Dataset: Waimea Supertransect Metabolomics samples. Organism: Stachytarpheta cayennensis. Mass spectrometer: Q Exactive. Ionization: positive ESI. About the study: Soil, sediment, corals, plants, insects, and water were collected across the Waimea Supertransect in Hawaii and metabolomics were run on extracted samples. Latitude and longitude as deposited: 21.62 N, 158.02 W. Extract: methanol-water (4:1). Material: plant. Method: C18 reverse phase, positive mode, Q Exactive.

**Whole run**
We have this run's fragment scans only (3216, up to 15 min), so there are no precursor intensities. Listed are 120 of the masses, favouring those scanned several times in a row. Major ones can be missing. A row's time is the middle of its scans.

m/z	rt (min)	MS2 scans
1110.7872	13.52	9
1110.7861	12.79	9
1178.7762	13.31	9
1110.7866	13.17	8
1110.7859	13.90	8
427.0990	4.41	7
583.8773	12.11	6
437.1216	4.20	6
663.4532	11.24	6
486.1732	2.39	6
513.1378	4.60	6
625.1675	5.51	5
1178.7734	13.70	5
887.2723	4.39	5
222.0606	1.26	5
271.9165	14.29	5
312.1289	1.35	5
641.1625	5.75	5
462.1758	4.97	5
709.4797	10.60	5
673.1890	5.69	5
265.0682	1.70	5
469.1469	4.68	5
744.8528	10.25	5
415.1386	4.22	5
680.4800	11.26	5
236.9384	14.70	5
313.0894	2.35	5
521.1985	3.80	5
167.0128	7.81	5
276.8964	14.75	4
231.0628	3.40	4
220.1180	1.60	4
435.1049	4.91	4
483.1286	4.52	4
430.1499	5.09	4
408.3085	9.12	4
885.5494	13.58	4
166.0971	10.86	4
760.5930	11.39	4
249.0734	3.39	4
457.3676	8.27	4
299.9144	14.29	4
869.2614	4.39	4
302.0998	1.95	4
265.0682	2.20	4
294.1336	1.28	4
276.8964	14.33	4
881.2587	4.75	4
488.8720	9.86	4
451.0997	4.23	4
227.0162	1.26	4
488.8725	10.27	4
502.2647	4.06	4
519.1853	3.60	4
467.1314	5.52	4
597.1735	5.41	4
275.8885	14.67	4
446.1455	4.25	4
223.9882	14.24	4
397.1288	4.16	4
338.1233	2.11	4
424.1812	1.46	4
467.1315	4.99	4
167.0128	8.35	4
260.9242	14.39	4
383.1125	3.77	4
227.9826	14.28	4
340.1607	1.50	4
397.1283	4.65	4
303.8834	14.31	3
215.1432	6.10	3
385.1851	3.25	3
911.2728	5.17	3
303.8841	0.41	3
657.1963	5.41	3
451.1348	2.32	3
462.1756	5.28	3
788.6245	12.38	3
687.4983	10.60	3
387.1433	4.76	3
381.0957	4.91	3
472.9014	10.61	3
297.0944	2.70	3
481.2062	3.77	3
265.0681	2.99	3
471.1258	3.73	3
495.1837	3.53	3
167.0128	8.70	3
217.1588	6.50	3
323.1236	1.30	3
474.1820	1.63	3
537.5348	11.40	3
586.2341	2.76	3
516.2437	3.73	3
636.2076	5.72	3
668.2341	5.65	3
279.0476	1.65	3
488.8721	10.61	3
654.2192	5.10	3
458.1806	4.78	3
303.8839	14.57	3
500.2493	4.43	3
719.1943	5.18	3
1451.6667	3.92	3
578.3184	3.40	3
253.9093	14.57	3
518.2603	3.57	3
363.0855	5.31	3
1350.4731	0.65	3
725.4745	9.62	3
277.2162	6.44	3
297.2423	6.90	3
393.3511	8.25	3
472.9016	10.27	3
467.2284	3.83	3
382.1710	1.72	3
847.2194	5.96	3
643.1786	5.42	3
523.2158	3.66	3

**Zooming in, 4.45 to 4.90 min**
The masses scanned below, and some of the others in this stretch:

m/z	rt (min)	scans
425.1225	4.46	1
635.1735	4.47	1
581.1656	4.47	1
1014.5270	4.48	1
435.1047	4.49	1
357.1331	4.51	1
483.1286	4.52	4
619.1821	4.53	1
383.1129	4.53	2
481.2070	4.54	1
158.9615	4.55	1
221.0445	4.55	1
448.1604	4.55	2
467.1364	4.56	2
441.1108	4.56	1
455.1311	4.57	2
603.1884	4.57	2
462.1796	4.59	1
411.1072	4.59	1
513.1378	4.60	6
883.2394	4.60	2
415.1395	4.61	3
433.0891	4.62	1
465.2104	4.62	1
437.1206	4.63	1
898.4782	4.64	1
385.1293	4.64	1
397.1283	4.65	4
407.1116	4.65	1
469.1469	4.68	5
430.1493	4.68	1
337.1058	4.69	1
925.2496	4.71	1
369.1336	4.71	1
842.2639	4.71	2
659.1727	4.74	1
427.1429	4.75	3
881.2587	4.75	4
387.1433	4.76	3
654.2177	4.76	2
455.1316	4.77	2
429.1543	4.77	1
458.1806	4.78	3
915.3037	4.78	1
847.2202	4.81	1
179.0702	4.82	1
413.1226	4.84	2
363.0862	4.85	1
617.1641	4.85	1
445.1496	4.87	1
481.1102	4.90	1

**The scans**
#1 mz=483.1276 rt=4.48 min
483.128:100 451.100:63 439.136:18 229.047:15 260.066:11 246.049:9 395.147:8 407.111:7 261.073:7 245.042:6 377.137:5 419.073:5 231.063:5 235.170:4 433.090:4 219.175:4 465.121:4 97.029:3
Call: Assigned product ions: 451.100 C22H20NaO9+, 439.136 C22H24NaO8+, 407.111 C21H20NaO7+, 395.147 C21H24NaO6+, 261.073 C12H14NaO5+, 229.047 C11H10NaO4+. Best ion formula, uncertain: C23H24NaO10+. (p = 0.66)

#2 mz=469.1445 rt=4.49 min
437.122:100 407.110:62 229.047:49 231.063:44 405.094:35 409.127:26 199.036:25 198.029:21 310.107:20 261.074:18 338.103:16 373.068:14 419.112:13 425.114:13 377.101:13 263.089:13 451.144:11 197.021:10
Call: Not annotated.

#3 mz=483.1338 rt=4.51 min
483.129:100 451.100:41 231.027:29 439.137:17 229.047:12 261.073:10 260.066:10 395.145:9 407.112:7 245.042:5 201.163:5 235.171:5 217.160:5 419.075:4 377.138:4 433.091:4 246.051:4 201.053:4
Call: Unassigned.

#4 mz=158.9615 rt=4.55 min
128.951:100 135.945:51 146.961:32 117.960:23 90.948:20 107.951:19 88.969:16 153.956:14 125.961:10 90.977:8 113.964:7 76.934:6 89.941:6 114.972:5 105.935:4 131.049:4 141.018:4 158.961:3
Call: Likely salt cluster ion. (p = 0.80)

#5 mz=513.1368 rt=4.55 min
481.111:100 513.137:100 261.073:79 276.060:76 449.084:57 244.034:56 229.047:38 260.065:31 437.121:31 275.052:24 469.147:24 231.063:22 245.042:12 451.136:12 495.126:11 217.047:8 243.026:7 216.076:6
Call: Neutral losses: CH4O to 481.111, CO2 to 469.147. C24H26NaO11+; most likely C24H26O11 as [M+Na]+. No structure assigned. (p = 0.88)

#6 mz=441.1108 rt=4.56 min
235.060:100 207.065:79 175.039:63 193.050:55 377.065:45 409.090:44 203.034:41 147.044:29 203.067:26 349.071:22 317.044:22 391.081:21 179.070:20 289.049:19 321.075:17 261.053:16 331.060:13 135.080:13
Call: Likely metal adduct ion. (p = 0.52)

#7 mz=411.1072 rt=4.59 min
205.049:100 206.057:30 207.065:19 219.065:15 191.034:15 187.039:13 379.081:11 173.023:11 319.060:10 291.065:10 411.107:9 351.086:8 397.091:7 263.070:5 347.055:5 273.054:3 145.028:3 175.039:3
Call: Fragments: 207.065 C11H11O4+, 205.049 C11H9O4+. Best ion formula, uncertain: C22H19O8+. (p = 0.52)

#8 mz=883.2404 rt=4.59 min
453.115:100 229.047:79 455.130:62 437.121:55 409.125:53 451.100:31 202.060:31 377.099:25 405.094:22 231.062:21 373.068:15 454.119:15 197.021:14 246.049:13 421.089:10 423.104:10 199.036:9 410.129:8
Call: Best ion formula, uncertain: C44H44NaO18+. A better scan would help confirm this. (p = 0.76)

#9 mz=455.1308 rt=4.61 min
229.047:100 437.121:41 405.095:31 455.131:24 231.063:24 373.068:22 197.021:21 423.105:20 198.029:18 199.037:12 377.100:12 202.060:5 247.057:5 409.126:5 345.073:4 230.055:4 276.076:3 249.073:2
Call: Neutral losses: H2O to 437.121, CH4O to 423.105. Assigned product ions: 437.121 C22H22NaO8+, 231.063 C11H12NaO4+, 229.047 C11H10NaO4+. Best ion formula, uncertain: C22H24NaO9+. (p = 0.66)

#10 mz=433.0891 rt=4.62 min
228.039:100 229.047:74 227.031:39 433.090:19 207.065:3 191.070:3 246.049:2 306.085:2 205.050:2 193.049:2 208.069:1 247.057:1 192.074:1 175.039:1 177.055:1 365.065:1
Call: Peaks explained: 229.047 C11H10NaO4+, 227.031 C11H8NaO4+. Best ion formula, uncertain: C22H18NaO8+. (p = 0.89)

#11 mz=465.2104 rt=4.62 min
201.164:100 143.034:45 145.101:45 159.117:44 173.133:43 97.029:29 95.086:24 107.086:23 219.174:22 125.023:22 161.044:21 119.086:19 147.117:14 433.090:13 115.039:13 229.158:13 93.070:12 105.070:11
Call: Best ion formula, uncertain: C24H33O9+. (p = 0.81)

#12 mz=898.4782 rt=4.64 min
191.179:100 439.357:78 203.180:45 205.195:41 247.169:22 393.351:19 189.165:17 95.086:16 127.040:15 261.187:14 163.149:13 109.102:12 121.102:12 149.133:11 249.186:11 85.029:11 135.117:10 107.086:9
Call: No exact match. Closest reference: Wedelin, CC1(C)CCC2(C(=O)OC3OC(CO)C(O)C(O)C3O)CCC3(C)C(=CCC4C5(C)CCC(OC6OC(C(=O)O)C(O)C(O)C6O)C(C)(C)C5CCC43C)C2C1 ([M+NH4]+ 812.4791), shifted by +86.0004 (+C3H2O3). That gives C45H68O17 ([M+NH4]+). Probably a malonyl group added; the site is not known. Treat the relationship as a lead only.

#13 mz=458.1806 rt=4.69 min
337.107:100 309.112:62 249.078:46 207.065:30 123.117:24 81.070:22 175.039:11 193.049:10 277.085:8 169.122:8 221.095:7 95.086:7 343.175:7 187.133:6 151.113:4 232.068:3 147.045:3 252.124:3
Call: Fragments with one fitting formula: 123.117 C9H15+, 95.086 C7H11+, 81.070 C6H9+.

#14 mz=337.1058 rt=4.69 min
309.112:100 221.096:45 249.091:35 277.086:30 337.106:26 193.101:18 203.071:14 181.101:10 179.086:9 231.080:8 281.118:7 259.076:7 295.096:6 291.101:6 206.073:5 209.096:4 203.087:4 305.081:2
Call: Neutral losses: CO to 309.112, C2H4O2 to 277.086. Best ion formula, uncertain: C20H17O5+. (p = 0.66)

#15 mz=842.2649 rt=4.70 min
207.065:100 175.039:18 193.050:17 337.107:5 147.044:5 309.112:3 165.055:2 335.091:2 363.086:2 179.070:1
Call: Best ion formula, uncertain: C44H44NO16+. Another ion of the same compound would help confirm this. (p = 0.77)

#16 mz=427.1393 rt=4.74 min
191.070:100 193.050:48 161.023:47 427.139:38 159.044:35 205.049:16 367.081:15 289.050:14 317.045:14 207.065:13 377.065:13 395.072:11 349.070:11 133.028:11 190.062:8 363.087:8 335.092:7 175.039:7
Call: C23H23O8+; most likely C23H22O8 as [M+H]+. No structure assigned. (p = 0.76)

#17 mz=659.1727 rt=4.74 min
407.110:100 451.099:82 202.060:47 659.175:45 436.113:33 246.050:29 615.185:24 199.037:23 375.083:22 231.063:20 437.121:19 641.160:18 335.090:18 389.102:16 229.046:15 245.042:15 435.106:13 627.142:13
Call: Neutral losses: CO2 to 615.185. Fragments: 615.185 C32H32NaO11+, 407.110 C21H20NaO7+, 199.037 C10H8NaO3+. C33H32NaO13+; most likely C33H32O13 as [M+Na]+. No structure assigned. (p = 0.73)

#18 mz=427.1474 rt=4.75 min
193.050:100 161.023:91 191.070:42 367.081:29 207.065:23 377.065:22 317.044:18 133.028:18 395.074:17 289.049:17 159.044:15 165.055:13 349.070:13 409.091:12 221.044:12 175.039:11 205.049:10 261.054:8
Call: Likely calcium adduct ion: CaC15H31O11+. (p = 0.69)

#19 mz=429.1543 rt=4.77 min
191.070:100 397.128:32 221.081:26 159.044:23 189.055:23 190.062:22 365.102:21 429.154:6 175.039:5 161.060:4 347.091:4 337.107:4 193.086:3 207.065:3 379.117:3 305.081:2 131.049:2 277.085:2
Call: Fragment formulas: 397.128 C22H21O7+, 221.081 C12H13O4+, 191.070 C11H11O3+. C23H25O8+; most likely C23H24O8 as [M+H]+. No structure assigned. (p = 0.88).
Ranked candidates for C23H24O8 [M+H]+: 0.18 COC(=O)C=Cc1ccc(OCOc2ccc(C=CC(=O)OC)cc2OC)c(OC)c1 | 0.07 COC(=O)C=Cc1cc(OC)c2c(c1)C(C(=O)OC)C(c1ccc(OC)c(OC)c1)O2 | 0.75 none of these

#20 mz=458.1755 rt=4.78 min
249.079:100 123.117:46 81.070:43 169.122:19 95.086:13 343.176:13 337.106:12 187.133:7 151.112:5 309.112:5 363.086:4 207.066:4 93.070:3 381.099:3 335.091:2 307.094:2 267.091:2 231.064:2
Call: Fragments with one fitting formula: 151.112 C10H15O+, 123.117 C9H15+, 95.086 C7H11+, 81.070 C6H9+.

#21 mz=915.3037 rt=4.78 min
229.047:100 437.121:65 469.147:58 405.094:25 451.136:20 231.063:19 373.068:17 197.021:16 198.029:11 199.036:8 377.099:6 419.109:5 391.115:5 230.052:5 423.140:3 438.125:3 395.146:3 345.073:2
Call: Assigned ions: 469.147 C23H26NaO9+, 451.136 C23H24NaO8+, 437.121 C22H22NaO8+, 405.094 C21H18NaO7+, 231.063 C11H12NaO4+, 229.047 C11H10NaO4+. Best ion formula, uncertain: C46H52NaO18+. (p = 0.80)

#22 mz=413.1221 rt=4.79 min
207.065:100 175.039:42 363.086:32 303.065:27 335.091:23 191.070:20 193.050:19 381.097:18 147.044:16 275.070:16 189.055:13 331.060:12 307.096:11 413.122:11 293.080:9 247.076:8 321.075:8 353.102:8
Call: Fragments: 363.086 C21H15O6+, 303.065 C19H11O4+, 207.065 C11H11O4+, 175.039 C10H7O3+. Composition C22H21O8+; not identified further. (p = 0.98)

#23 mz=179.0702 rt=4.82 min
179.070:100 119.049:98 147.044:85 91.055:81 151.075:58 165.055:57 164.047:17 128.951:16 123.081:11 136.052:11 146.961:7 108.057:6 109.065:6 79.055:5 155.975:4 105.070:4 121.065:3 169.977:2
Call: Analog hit: IsoFerulic acid | COc1ccc(C=CC(=O)O)cc1O | [M+H-H2O]+ | delta +2.0157 | +H2. That gives C10H11O3+. Most simply two more hydrogens (a reduced form), position undetermined. The scaffold is a hypothesis.

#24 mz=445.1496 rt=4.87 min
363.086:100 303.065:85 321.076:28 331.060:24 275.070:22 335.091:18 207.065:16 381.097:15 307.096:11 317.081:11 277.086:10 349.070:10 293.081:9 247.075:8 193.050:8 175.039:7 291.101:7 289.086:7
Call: C23H25O9+; most likely C23H24O9 as [M+H]+. No structure assigned. Another ion of the same compound would help confirm this. (p = 0.91)

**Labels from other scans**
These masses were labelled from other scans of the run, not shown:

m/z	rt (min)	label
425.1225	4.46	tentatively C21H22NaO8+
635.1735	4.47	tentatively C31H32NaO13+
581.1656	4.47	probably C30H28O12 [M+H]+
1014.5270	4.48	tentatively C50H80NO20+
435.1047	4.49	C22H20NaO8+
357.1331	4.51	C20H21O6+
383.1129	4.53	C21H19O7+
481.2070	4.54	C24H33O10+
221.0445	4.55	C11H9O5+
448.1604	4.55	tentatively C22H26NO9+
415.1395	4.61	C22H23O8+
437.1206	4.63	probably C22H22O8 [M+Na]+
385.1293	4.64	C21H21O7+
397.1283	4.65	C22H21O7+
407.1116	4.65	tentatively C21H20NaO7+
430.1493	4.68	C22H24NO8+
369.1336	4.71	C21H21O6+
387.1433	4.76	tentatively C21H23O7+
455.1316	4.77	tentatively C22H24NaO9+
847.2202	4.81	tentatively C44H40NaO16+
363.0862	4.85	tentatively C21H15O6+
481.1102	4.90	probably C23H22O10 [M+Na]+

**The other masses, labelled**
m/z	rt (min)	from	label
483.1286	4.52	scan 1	tentatively C23H24NaO10+
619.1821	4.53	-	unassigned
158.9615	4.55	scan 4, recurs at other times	probably a salt cluster ion (perhaps background, or a peak's tail)
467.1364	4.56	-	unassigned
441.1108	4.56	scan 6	probably a metal adduct ion
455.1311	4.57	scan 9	tentatively C22H24NaO9+
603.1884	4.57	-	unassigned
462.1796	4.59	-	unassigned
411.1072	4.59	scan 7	tentatively C22H19O8+
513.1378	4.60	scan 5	probably C24H26O11 [M+Na]+
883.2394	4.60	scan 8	tentatively C44H44NaO18+
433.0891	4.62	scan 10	tentatively C22H18NaO8+
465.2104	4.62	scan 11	tentatively C24H33O9+
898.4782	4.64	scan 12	probably C45H68O17 [M+NH4]+
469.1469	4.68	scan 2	unassigned
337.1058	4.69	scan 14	tentatively C20H17O5+
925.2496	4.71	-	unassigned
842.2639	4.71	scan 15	tentatively C44H44NO16+
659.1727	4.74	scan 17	probably C33H32O13 [M+Na]+
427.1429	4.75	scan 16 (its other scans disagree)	probably C23H22O8 [M+H]+
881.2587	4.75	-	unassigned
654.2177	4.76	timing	probably [M+NH4]+ of the molecule that gives 659.1727 (C33H32O13)
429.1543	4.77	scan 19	probably C23H24O8 [M+H]+
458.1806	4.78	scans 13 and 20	unassigned
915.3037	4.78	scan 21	tentatively C46H52NaO18+
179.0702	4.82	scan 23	C10H11O3+
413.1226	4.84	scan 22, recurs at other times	C22H21O8+ (perhaps background, or a peak's tail)
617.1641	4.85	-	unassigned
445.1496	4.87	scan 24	probably C23H24O9 [M+H]+

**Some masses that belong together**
- At 4.74 min, 2 masses probably come from one molecule, C33H32O13: 659.1727 [M+Na]+ and 654.2177 [M+NH4]+.